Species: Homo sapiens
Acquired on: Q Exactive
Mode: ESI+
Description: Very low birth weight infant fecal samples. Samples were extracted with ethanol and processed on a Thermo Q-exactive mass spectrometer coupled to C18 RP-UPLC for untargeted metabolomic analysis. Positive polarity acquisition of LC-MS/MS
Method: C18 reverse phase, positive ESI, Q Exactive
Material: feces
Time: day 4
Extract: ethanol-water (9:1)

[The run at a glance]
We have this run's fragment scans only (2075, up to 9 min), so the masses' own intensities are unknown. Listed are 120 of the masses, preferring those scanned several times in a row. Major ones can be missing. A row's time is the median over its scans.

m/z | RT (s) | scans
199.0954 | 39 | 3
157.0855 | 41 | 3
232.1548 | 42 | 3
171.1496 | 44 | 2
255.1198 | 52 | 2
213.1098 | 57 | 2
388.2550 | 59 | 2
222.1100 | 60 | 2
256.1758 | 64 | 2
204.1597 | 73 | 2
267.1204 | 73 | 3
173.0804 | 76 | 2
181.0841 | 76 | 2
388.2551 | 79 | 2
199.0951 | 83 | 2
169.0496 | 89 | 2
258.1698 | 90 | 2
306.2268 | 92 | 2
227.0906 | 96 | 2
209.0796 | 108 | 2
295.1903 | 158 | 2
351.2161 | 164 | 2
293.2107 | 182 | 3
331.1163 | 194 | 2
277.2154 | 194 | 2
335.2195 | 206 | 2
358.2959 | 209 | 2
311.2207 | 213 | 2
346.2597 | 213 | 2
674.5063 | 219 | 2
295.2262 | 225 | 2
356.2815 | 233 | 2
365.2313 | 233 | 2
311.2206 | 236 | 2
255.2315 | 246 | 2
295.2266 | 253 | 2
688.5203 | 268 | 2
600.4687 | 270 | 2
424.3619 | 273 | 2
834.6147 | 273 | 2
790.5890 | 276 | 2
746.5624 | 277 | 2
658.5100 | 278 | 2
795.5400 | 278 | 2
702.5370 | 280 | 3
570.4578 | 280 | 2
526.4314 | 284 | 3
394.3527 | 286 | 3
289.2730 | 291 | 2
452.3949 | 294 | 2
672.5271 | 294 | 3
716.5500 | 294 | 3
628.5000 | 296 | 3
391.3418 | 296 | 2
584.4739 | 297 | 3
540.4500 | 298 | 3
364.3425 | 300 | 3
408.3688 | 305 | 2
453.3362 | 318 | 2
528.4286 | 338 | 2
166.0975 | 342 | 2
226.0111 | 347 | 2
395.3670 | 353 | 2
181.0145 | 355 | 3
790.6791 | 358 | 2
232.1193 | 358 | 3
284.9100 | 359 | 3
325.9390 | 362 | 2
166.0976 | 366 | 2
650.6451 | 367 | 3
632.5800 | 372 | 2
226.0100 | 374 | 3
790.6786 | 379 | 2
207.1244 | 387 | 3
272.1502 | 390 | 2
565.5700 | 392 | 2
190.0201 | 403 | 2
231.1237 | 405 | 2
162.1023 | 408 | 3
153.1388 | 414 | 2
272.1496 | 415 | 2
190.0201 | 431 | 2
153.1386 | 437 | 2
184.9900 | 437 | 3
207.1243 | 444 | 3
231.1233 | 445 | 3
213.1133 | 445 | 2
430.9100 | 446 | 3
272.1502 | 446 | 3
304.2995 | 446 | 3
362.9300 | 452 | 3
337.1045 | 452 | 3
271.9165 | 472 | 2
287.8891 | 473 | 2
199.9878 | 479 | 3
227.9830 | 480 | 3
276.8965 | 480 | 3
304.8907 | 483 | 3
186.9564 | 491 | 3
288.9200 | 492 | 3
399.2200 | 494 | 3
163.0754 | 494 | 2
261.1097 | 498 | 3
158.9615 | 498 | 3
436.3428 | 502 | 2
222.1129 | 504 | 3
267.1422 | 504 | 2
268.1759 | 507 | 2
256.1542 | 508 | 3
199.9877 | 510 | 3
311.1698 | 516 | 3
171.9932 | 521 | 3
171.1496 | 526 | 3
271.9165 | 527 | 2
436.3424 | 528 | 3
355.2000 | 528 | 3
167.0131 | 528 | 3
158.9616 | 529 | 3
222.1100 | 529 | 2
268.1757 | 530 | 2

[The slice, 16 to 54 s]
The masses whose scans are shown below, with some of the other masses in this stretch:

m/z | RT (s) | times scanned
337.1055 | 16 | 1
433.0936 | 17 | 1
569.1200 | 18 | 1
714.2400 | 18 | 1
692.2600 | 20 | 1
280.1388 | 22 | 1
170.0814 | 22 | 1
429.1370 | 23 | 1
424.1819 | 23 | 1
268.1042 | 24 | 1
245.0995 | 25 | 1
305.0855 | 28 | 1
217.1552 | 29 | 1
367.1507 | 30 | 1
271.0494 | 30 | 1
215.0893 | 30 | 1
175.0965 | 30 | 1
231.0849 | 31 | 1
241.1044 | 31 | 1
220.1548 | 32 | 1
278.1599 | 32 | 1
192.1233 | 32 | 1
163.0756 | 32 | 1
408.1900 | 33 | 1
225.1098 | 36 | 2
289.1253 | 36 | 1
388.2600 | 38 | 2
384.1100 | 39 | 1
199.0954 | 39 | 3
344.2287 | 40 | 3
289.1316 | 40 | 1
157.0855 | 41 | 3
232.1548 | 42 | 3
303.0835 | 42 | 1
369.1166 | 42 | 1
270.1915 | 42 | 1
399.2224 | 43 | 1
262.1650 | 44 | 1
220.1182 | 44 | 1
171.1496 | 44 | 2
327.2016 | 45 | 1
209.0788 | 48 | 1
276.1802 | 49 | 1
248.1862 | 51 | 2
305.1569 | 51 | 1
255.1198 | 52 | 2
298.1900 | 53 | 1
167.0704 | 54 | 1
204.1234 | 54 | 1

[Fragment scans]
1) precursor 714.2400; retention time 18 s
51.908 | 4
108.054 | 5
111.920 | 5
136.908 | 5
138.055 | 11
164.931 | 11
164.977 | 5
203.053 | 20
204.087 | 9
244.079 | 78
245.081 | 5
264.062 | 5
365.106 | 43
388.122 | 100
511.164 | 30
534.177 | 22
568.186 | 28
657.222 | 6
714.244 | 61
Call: Level 3: C26H45NO20 | [M+Na]+ | Glycan A-Type II Tetrasaccharide or isomer | CC(=O)NC1C(OC2C(O)C(CO)OC(OC3C(CO)OC(O)C(O)C3O)C2OC2OC(C)C(O)C(O)C2O)OC(CO)C(O)C1O. Class: Organic oxygen compounds > Organooxygen compounds.
Fragment ions: 203.053: C6H12NaO6+; 244.079: C8H15NNaO6+; 511.164: C18H32NaO15+; 568.186: C20H35NNaO16+; 714.244: C26H45NNaO20+ (precursor)

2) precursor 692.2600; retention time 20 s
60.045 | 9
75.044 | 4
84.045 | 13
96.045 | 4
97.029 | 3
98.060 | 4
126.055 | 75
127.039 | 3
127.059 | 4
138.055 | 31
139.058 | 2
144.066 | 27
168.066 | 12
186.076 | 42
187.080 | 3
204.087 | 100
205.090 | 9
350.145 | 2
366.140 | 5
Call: Elutes with scan 1, and together they fit one molecule, C26H45NO20, as [M+Na]+ there and [M+H]+ here. From this scan alone: [M+H]+ of C26H45NO20; a weak lead is alpha-Galp-(1->4)-[alpha-Fucp-(1->2)]-Galp-(1->4)-GlcpNAc, CC(=O)NC1C(O)OC(CO)C(OC2OC(CO)C(OC3OC(CO)C(O)C(O)C3O)C(O)C2OC2OC(C)C(O)C(O)C2O)C1O or something close to it. (p = 0.52). Likely class: Organooxygen compounds.
Fragment ions: 60.045: C2H6NO+; 75.044: C3H7O2+; 84.045: C4H6NO+; 98.060: C5H8NO+; 126.055: C6H8NO2+; 138.055: C7H8NO2+; 144.066: C6H10NO3+; 168.066: C8H10NO3+; 186.076: C8H12NO4+; 204.087: C8H14NO5+; 366.140: C14H24NO10+

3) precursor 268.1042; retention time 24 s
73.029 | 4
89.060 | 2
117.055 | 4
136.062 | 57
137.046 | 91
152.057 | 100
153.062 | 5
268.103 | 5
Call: Likely formula C10H13N5O4 ([M+H]+, ion C10H14N5O4+). (p = 0.98). Likely class: Purine nucleosides.
Candidates for C10H13N5O4 [M+H]+, with the chance of each: 2'-Deoxyguanosine, N=c1nc(O)c2ncn(C3CC(O)C(CO)O3)c2[nH]1: 0.14; something else: 0.86
Fragment ions: 136.062: C5H6N5+; 137.046: C5H5N4O+; 152.057: C5H6N5O+; 268.103: C10H14N5O4+ (precursor)

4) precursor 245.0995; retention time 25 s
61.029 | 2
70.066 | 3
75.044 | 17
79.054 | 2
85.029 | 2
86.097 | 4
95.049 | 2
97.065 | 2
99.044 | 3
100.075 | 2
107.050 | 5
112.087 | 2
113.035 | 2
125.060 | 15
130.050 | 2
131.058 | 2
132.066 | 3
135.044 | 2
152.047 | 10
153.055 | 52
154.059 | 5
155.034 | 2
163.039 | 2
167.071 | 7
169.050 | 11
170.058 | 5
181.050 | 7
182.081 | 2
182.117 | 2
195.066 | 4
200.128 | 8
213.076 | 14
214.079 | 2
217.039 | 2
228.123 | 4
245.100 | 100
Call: Likely formula C9H18O6 ([M+Na]+, ion C9H18NaO6+). This ion alone may not settle the call. (p = 0.92).
Fragment ions: 61.029: C2H5O2+; 75.044: C3H7O2+; 79.054: C6H7+; 99.044: C5H7O2+; 107.050: C7H7O+; 125.060: C7H9O2+; 153.055: C8H9O3+; 167.071: C9H11O3+; 245.100: C9H18NaO6+ (precursor)

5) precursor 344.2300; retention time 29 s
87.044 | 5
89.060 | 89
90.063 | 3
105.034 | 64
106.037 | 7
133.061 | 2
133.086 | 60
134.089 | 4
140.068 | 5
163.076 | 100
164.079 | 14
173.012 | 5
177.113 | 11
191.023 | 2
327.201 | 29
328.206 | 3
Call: [M+NH4]+ of C14H30O8, probably heptaethylene glycol, OCCOCCOCCOCCOCCOCCOCCO. (p = 0.89). Likely class: Organooxygen compounds.
Candidates for C14H30O8 [M+NH4]+, with the chance of each: heptaethylene glycol, OCCOCCOCCOCCOCCOCCOCCO: 0.89; something else: 0.11
Fragment ions: 87.044: C4H7O2+; 89.060: C4H9O2+; 105.034: C7H5O+; 133.086: C6H13O3+; 163.076: C10H11O2+; 177.113: C8H17O4+; 327.201: C14H31O8+

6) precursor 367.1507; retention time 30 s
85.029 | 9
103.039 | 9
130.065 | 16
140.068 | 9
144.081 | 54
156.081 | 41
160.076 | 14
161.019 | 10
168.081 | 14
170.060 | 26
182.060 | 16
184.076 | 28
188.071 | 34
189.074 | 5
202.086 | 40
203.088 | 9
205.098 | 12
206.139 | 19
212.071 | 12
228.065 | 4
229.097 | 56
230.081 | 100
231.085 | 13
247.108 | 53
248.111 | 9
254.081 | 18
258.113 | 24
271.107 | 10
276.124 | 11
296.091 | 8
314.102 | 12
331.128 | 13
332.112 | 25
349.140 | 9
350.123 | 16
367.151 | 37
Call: [M+H]+ of C17H22N2O7; probably 1-beta-D-Glucopyranosyl-L-tryptophan, NC(Cc1cn(C2OC(CO)C(O)C(O)C2O)c2ccccc12)C(=O)O or a near isomer. (p = 0.75).
Fragment ions: 85.029: C4H5O2+; 103.039: C4H7O3+; 130.065: C9H8N+; 144.081: C10H10N+; 156.081: C11H10N+; 160.076: C10H10NO+; 161.019: C4H5N2O5+; 168.081: C12H10N+; 170.060: C11H8NO+; 182.060: C12H8NO+; 184.076: C12H10NO+; 188.071: C11H10NO2+; 202.086: C12H12NO2+; 205.098: C11H13N2O2+; 229.097: C13H13N2O2+; 230.081: C13H12NO3+; 247.108: C13H15N2O3+; 254.081: C15H12NO3+; 258.113: C15H16NO3+; 271.107: C15H15N2O3+; 276.124: C15H18NO4+; 296.091: C17H14NO4+; 314.102: C17H16NO5+; 331.128: C17H19N2O5+; 332.112: C17H18NO6+; 349.140: C17H21N2O6+; 350.123: C17H20NO7+; 367.151: C17H23N2O7+ (precursor)

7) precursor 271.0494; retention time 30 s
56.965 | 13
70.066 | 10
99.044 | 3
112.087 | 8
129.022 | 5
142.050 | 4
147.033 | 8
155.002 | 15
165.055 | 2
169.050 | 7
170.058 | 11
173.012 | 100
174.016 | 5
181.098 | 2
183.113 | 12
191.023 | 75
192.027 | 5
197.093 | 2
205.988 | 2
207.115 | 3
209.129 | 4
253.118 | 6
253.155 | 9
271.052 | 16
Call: Likely metal adduct ion. (p = 0.67)

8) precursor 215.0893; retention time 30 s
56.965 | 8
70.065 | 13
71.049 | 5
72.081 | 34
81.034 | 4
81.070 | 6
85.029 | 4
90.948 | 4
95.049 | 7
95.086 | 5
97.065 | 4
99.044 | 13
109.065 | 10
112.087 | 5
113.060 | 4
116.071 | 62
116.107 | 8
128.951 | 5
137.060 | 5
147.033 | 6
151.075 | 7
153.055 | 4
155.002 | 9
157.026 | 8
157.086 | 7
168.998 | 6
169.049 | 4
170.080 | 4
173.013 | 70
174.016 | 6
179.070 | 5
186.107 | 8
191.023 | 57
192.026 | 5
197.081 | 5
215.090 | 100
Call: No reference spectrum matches. No formula scored well. By mass alone: 72.081 C4H10N+, 70.065 C4H8N+. Commonly read as 70.065 (proline immonium), though other structures fit.

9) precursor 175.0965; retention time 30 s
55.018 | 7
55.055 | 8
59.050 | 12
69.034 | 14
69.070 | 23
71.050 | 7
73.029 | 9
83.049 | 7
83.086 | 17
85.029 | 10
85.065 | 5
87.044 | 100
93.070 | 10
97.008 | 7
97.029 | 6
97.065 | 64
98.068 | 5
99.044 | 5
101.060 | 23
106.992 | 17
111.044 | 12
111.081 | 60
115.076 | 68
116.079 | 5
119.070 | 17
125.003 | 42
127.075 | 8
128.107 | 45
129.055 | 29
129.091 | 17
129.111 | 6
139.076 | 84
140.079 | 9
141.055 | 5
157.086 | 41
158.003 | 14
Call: Likely formula C8H14O4 ([M+H]+, ion C8H15O4+). (p = 0.86).
Fragment ions: 55.018: C3H3O+; 55.055: C4H7+; 59.050: C3H7O+; 69.034: C4H5O+; 69.070: C5H9+; 71.050: C4H7O+; 73.029: C3H5O2+; 83.049: C5H7O+; 83.086: C6H11+; 85.029: C4H5O2+; 85.065: C5H9O+; 87.044: C4H7O2+; 93.070: C7H9+; 97.029: C5H5O2+; 97.065: C6H9O+; 99.044: C5H7O2+; 101.060: C5H9O2+; 111.044: C6H7O2+; 111.081: C7H11O+; 115.076: C6H11O2+; 119.070: C5H11O3+; 127.075: C7H11O2+; 129.055: C6H9O3+; 129.091: C7H13O2+; 139.076: C8H11O2+; 141.055: C7H9O3+; 157.086: C8H13O3+

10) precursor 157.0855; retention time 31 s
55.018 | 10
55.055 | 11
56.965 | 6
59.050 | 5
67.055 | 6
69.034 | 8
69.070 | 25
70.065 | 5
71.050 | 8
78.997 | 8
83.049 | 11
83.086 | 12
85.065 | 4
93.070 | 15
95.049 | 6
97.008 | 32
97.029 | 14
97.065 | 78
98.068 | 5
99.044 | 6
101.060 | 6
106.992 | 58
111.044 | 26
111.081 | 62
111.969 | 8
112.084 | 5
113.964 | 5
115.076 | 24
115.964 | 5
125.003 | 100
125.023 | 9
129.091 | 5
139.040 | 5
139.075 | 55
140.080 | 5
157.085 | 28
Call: Likely formula C8H12O3 ([M+H]+, ion C8H13O3+). (p = 0.76).
Candidates for C8H12O3 [M+H]+, with the chance of each: 6-(2-oxopropyl)oxan-2-one, CC(=O)CC1CCCC(=O)O1: 0.04; 5-butanoyloxolan-2-one, CCCC(=O)C1CCC(=O)O1: 0.04; 3-(3-oxobutyl)oxolan-2-one, CC(=O)CCC1CCOC1=O: 0.03; something else: 0.89
Fragment ions: 55.018: C3H3O+; 55.055: C4H7+; 59.050: C3H7O+; 67.055: C5H7+; 69.034: C4H5O+; 69.070: C5H9+; 71.050: C4H7O+; 83.049: C5H7O+; 83.086: C6H11+; 85.065: C5H9O+; 93.070: C7H9+; 95.049: C6H7O+; 97.029: C5H5O2+; 97.065: C6H9O+; 99.044: C5H7O2+; 101.060: C5H9O2+; 111.044: C6H7O2+; 111.081: C7H11O+; 115.076: C6H11O2+; 129.091: C7H13O2+; 139.075: C8H11O2+; 157.085: C8H13O3+ (precursor)

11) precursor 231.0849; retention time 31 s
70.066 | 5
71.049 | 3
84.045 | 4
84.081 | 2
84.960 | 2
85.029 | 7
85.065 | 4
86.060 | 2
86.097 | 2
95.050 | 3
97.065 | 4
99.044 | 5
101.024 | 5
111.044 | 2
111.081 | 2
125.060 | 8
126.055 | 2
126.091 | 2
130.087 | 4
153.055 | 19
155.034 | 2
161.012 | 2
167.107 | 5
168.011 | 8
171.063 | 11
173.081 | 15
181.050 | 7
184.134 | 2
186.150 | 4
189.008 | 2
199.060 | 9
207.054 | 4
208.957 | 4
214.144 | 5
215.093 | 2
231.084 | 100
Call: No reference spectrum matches. No formula scored well. Losses from the precursor: C2H4O2 to 171.063. By mass alone: 101.024 C4H5O3+, 95.050 C6H7O+, 86.060 C4H8NO+, 85.029 C4H5O2+, 84.081 C5H10N+, 84.045 C4H6NO+, 70.066 C4H8N+. Commonly read as 84.045 (glutamate or glutamine fragment), 70.066 (proline immonium), though other structures fit.

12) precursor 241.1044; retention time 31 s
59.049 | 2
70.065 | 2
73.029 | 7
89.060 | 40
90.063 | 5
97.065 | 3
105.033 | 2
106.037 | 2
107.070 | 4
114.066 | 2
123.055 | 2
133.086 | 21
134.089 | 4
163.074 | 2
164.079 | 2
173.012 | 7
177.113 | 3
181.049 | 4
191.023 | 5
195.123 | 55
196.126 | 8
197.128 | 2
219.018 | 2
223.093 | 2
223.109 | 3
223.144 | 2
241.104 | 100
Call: Best ion formula, uncertain: C10H18NaO5+. This ion alone may not settle the call.

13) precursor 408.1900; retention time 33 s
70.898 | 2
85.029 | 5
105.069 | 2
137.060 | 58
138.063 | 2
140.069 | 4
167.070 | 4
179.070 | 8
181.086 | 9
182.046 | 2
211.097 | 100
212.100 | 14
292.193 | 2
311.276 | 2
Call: Likely formula C17H26O10 ([M+NH4]+, ion C17H30NO10+). (p = 0.97).
Candidates for C17H26O10 [M+NH4]+, with the chance of each: Todatriol glucoside, COc1cc(CC(O)COC2OC(CO)C(O)C(O)C2O)cc(O)c1OC: 0.14; COc1cc(CC(O)CO)cc(OC)c1OC1OC(CO)C(O)C(O)C1O: 0.06; COc1cc(CC(O)COC2OC(CO)C(O)C(O)C2O)cc(OC)c1O: 0.04; something else: 0.76
Fragment ions: 85.029: C4H5O2+; 137.060: C8H9O2+; 167.070: C9H11O3+; 179.070: C10H11O3+; 181.086: C10H13O3+; 211.097: C11H15O4+

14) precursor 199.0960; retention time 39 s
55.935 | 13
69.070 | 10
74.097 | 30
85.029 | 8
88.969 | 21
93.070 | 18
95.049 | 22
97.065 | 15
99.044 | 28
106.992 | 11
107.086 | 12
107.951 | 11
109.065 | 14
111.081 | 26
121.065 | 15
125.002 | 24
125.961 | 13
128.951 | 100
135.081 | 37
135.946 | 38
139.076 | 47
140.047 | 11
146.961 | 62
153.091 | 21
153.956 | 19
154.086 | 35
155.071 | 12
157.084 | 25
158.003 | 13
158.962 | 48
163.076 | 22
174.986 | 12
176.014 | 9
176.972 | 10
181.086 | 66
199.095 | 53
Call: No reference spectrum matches. No formula scored well. Losses from the precursor: H2O to 181.086, 2 H2O to 163.076, C2H4O2 to 139.076, CH2O2 + H2O to 135.081. By mass alone: 107.086 C8H11+, 93.070 C7H9+, 85.029 C4H5O2+, 69.070 C5H9+.

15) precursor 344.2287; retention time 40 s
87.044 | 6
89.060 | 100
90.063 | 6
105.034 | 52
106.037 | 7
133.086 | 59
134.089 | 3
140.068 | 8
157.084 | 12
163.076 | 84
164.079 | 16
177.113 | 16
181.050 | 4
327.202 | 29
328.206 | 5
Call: [M+NH4]+ of C14H30O8, probably heptaethylene glycol, OCCOCCOCCOCCOCCOCCOCCO. (p = 0.89). Likely class: Organooxygen compounds.
Candidates for C14H30O8 [M+NH4]+, with the chance of each: heptaethylene glycol, OCCOCCOCCOCCOCCOCCOCCO: 0.89; something else: 0.11
Fragment ions: 87.044: C4H7O2+; 89.060: C4H9O2+; 105.034: C7H5O+; 133.086: C6H13O3+; 163.076: C10H11O2+; 177.113: C8H17O4+; 327.202: C14H31O8+

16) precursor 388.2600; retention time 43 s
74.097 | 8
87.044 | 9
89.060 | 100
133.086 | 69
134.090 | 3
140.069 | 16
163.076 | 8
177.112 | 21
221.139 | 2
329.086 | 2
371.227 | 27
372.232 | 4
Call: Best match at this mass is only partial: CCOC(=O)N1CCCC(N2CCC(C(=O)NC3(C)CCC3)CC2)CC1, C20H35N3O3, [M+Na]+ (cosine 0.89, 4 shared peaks). No formula scored well. By mass alone: 89.060 C4H9O2+, 87.044 C4H7O2+, 74.097 C4H12N+. Commonly read as 89.060 (polyethylene glycol unit), though other structures fit.

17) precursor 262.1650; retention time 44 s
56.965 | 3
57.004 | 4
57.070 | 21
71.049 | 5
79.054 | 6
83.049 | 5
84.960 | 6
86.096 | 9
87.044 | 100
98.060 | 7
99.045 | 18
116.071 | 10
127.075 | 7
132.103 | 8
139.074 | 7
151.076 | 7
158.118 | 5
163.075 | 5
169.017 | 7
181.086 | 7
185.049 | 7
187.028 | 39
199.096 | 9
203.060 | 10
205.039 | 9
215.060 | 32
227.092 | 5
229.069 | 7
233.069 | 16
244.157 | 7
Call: Likely formula C12H23NO5 ([M+H]+, ion C12H24NO5+). (p = 0.92). Likely class: Carboxylic acids and derivatives. A better scan would help confirm this.
Fragment ions: 57.070: C4H9+; 71.049: C4H7O+; 79.054: C6H7+; 83.049: C5H7O+; 86.096: C5H12N+; 87.044: C4H7O2+; 98.060: C5H8NO+; 99.045: C5H7O2+; 116.071: C5H10NO2+; 127.075: C7H11O2+; 132.103: C6H14NO2+; 151.076: C9H11O2+; 158.118: C8H16NO2+; 163.075: C10H11O2+; 181.086: C10H13O3+; 199.096: C10H15O4+

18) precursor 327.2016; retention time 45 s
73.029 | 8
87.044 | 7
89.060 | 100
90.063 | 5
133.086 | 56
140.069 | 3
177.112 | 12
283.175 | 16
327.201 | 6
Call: Tentatively heptaethylene glycol, OCCOCCOCCOCCOCCOCCOCCO (C14H30O8, [M+H]+). (p = 0.59). Likely class: Organooxygen compounds.
Candidates for C14H30O8 [M+H]+, with the chance of each: heptaethylene glycol, OCCOCCOCCOCCOCCOCCOCCO: 0.59; something else: 0.41
Fragment ions: 73.029: C3H5O2+; 87.044: C4H7O2+; 89.060: C4H9O2+; 133.086: C6H13O3+; 177.112: C8H17O4+; 283.175: C12H27O7+; 327.201: C14H31O8+ (precursor)

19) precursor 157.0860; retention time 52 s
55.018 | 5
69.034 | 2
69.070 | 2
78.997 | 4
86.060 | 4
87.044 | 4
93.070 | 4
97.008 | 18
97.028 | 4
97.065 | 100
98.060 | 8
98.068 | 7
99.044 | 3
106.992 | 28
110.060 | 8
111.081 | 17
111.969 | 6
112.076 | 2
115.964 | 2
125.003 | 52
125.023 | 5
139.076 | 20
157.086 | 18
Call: Likely formula C8H12O3 ([M+H]+, ion C8H13O3+). A better scan would help confirm this. (p = 0.84).
Candidates for C8H12O3 [M+H]+, with the chance of each: 6-(2-oxopropyl)oxan-2-one, CC(=O)CC1CCCC(=O)O1: 0.13; 5-butanoyloxolan-2-one, CCCC(=O)C1CCC(=O)O1: 0.07; 3-(3-oxobutyl)oxolan-2-one, CC(=O)CCC1CCOC1=O: 0.03; something else: 0.77
Fragment ions: 55.018: C3H3O+; 87.044: C4H7O2+; 93.070: C7H9+; 97.028: C5H5O2+; 97.065: C6H9O+; 111.081: C7H11O+; 139.076: C8H11O2+; 157.086: C8H13O3+ (precursor)

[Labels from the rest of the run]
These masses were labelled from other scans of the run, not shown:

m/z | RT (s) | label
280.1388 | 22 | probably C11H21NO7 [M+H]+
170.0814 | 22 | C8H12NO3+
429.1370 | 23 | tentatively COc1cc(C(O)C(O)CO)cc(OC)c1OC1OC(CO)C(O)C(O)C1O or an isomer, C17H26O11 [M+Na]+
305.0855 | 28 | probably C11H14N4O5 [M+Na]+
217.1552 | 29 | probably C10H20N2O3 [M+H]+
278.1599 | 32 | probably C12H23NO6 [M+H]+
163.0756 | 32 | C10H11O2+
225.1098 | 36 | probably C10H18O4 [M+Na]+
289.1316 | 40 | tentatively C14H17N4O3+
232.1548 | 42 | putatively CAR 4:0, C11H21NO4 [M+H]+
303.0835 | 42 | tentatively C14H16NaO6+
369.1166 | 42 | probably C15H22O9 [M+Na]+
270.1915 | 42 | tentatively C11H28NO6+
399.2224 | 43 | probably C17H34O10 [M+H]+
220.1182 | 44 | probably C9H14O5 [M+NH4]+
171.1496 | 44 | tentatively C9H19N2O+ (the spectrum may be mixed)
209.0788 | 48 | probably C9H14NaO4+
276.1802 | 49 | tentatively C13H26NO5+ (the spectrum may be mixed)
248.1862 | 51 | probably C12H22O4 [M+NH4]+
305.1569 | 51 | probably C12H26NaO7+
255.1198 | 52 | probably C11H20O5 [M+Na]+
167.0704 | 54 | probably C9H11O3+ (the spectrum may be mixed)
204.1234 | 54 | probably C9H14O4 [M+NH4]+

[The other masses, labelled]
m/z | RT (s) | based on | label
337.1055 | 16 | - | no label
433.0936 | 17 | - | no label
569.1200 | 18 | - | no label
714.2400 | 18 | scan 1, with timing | tentatively Glycan A-Type II Tetrasaccharide or an isomer, C26H45NO20 [M+Na]+, though it may just be [M+Na]+ of the molecule that gives 692.2600 (C26H45NO20)
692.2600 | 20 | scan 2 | tentatively alpha-Galp-(1->4)-[alpha-Fucp-(1->2)]-Galp-(1->4)-GlcpNAc or an isomer, C26H45NO20 [M+H]+
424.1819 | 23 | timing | probably [M+NH4]+ of the molecule that gives 429.1370 (C17H26O11)
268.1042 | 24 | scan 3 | probably C10H13N5O4 [M+H]+
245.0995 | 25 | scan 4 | probably C9H18O6 [M+Na]+
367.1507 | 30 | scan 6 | likely 1-beta-D-Glucopyranosyl-L-tryptophan or an isomer, C17H22N2O7 [M+H]+
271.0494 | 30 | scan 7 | probably a metal adduct ion
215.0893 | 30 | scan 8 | no label
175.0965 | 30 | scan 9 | probably C8H14O4 [M+H]+
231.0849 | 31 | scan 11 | no label
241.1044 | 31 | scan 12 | tentatively C10H18NaO5+
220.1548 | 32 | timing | probably [M+NH4]+ of the molecule that gives 225.1098 (C10H18O4)
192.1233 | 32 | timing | probably [M+NH4]+ of the molecule that gives 175.0965 (C8H14O4)
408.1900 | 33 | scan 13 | probably C17H26O10 [M+NH4]+
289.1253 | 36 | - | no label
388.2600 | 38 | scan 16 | no label
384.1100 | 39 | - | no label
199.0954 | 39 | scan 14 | no label
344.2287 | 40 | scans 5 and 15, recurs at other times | likely heptaethylene glycol, C14H30O8 [M+NH4]+, usually a lab contaminant (perhaps background, or a peak's tail)
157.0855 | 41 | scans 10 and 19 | probably C8H12O3 [M+H]+
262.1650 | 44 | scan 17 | probably C12H23NO5 [M+H]+
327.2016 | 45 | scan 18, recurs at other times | tentatively heptaethylene glycol, C14H30O8 [M+H]+, usually a lab contaminant (perhaps background, or a peak's tail)
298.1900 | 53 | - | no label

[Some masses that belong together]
- At 23 s, 2 masses probably come from one molecule, tentatively COc1cc(C(O)C(O)CO)cc(OC)c1OC1OC(CO)C(O)C(O)C1O or an isomer (C17H26O11): 429.1370 [M+Na]+ and 424.1819 [M+NH4]+.
- At 30 s, 2 masses probably come from one molecule, C8H14O4: 175.0965 [M+H]+ and 192.1233 [M+NH4]+.
- At 36 s, 2 masses probably come from one molecule, C10H18O4: 225.1098 [M+Na]+ and 220.1548 [M+NH4]+.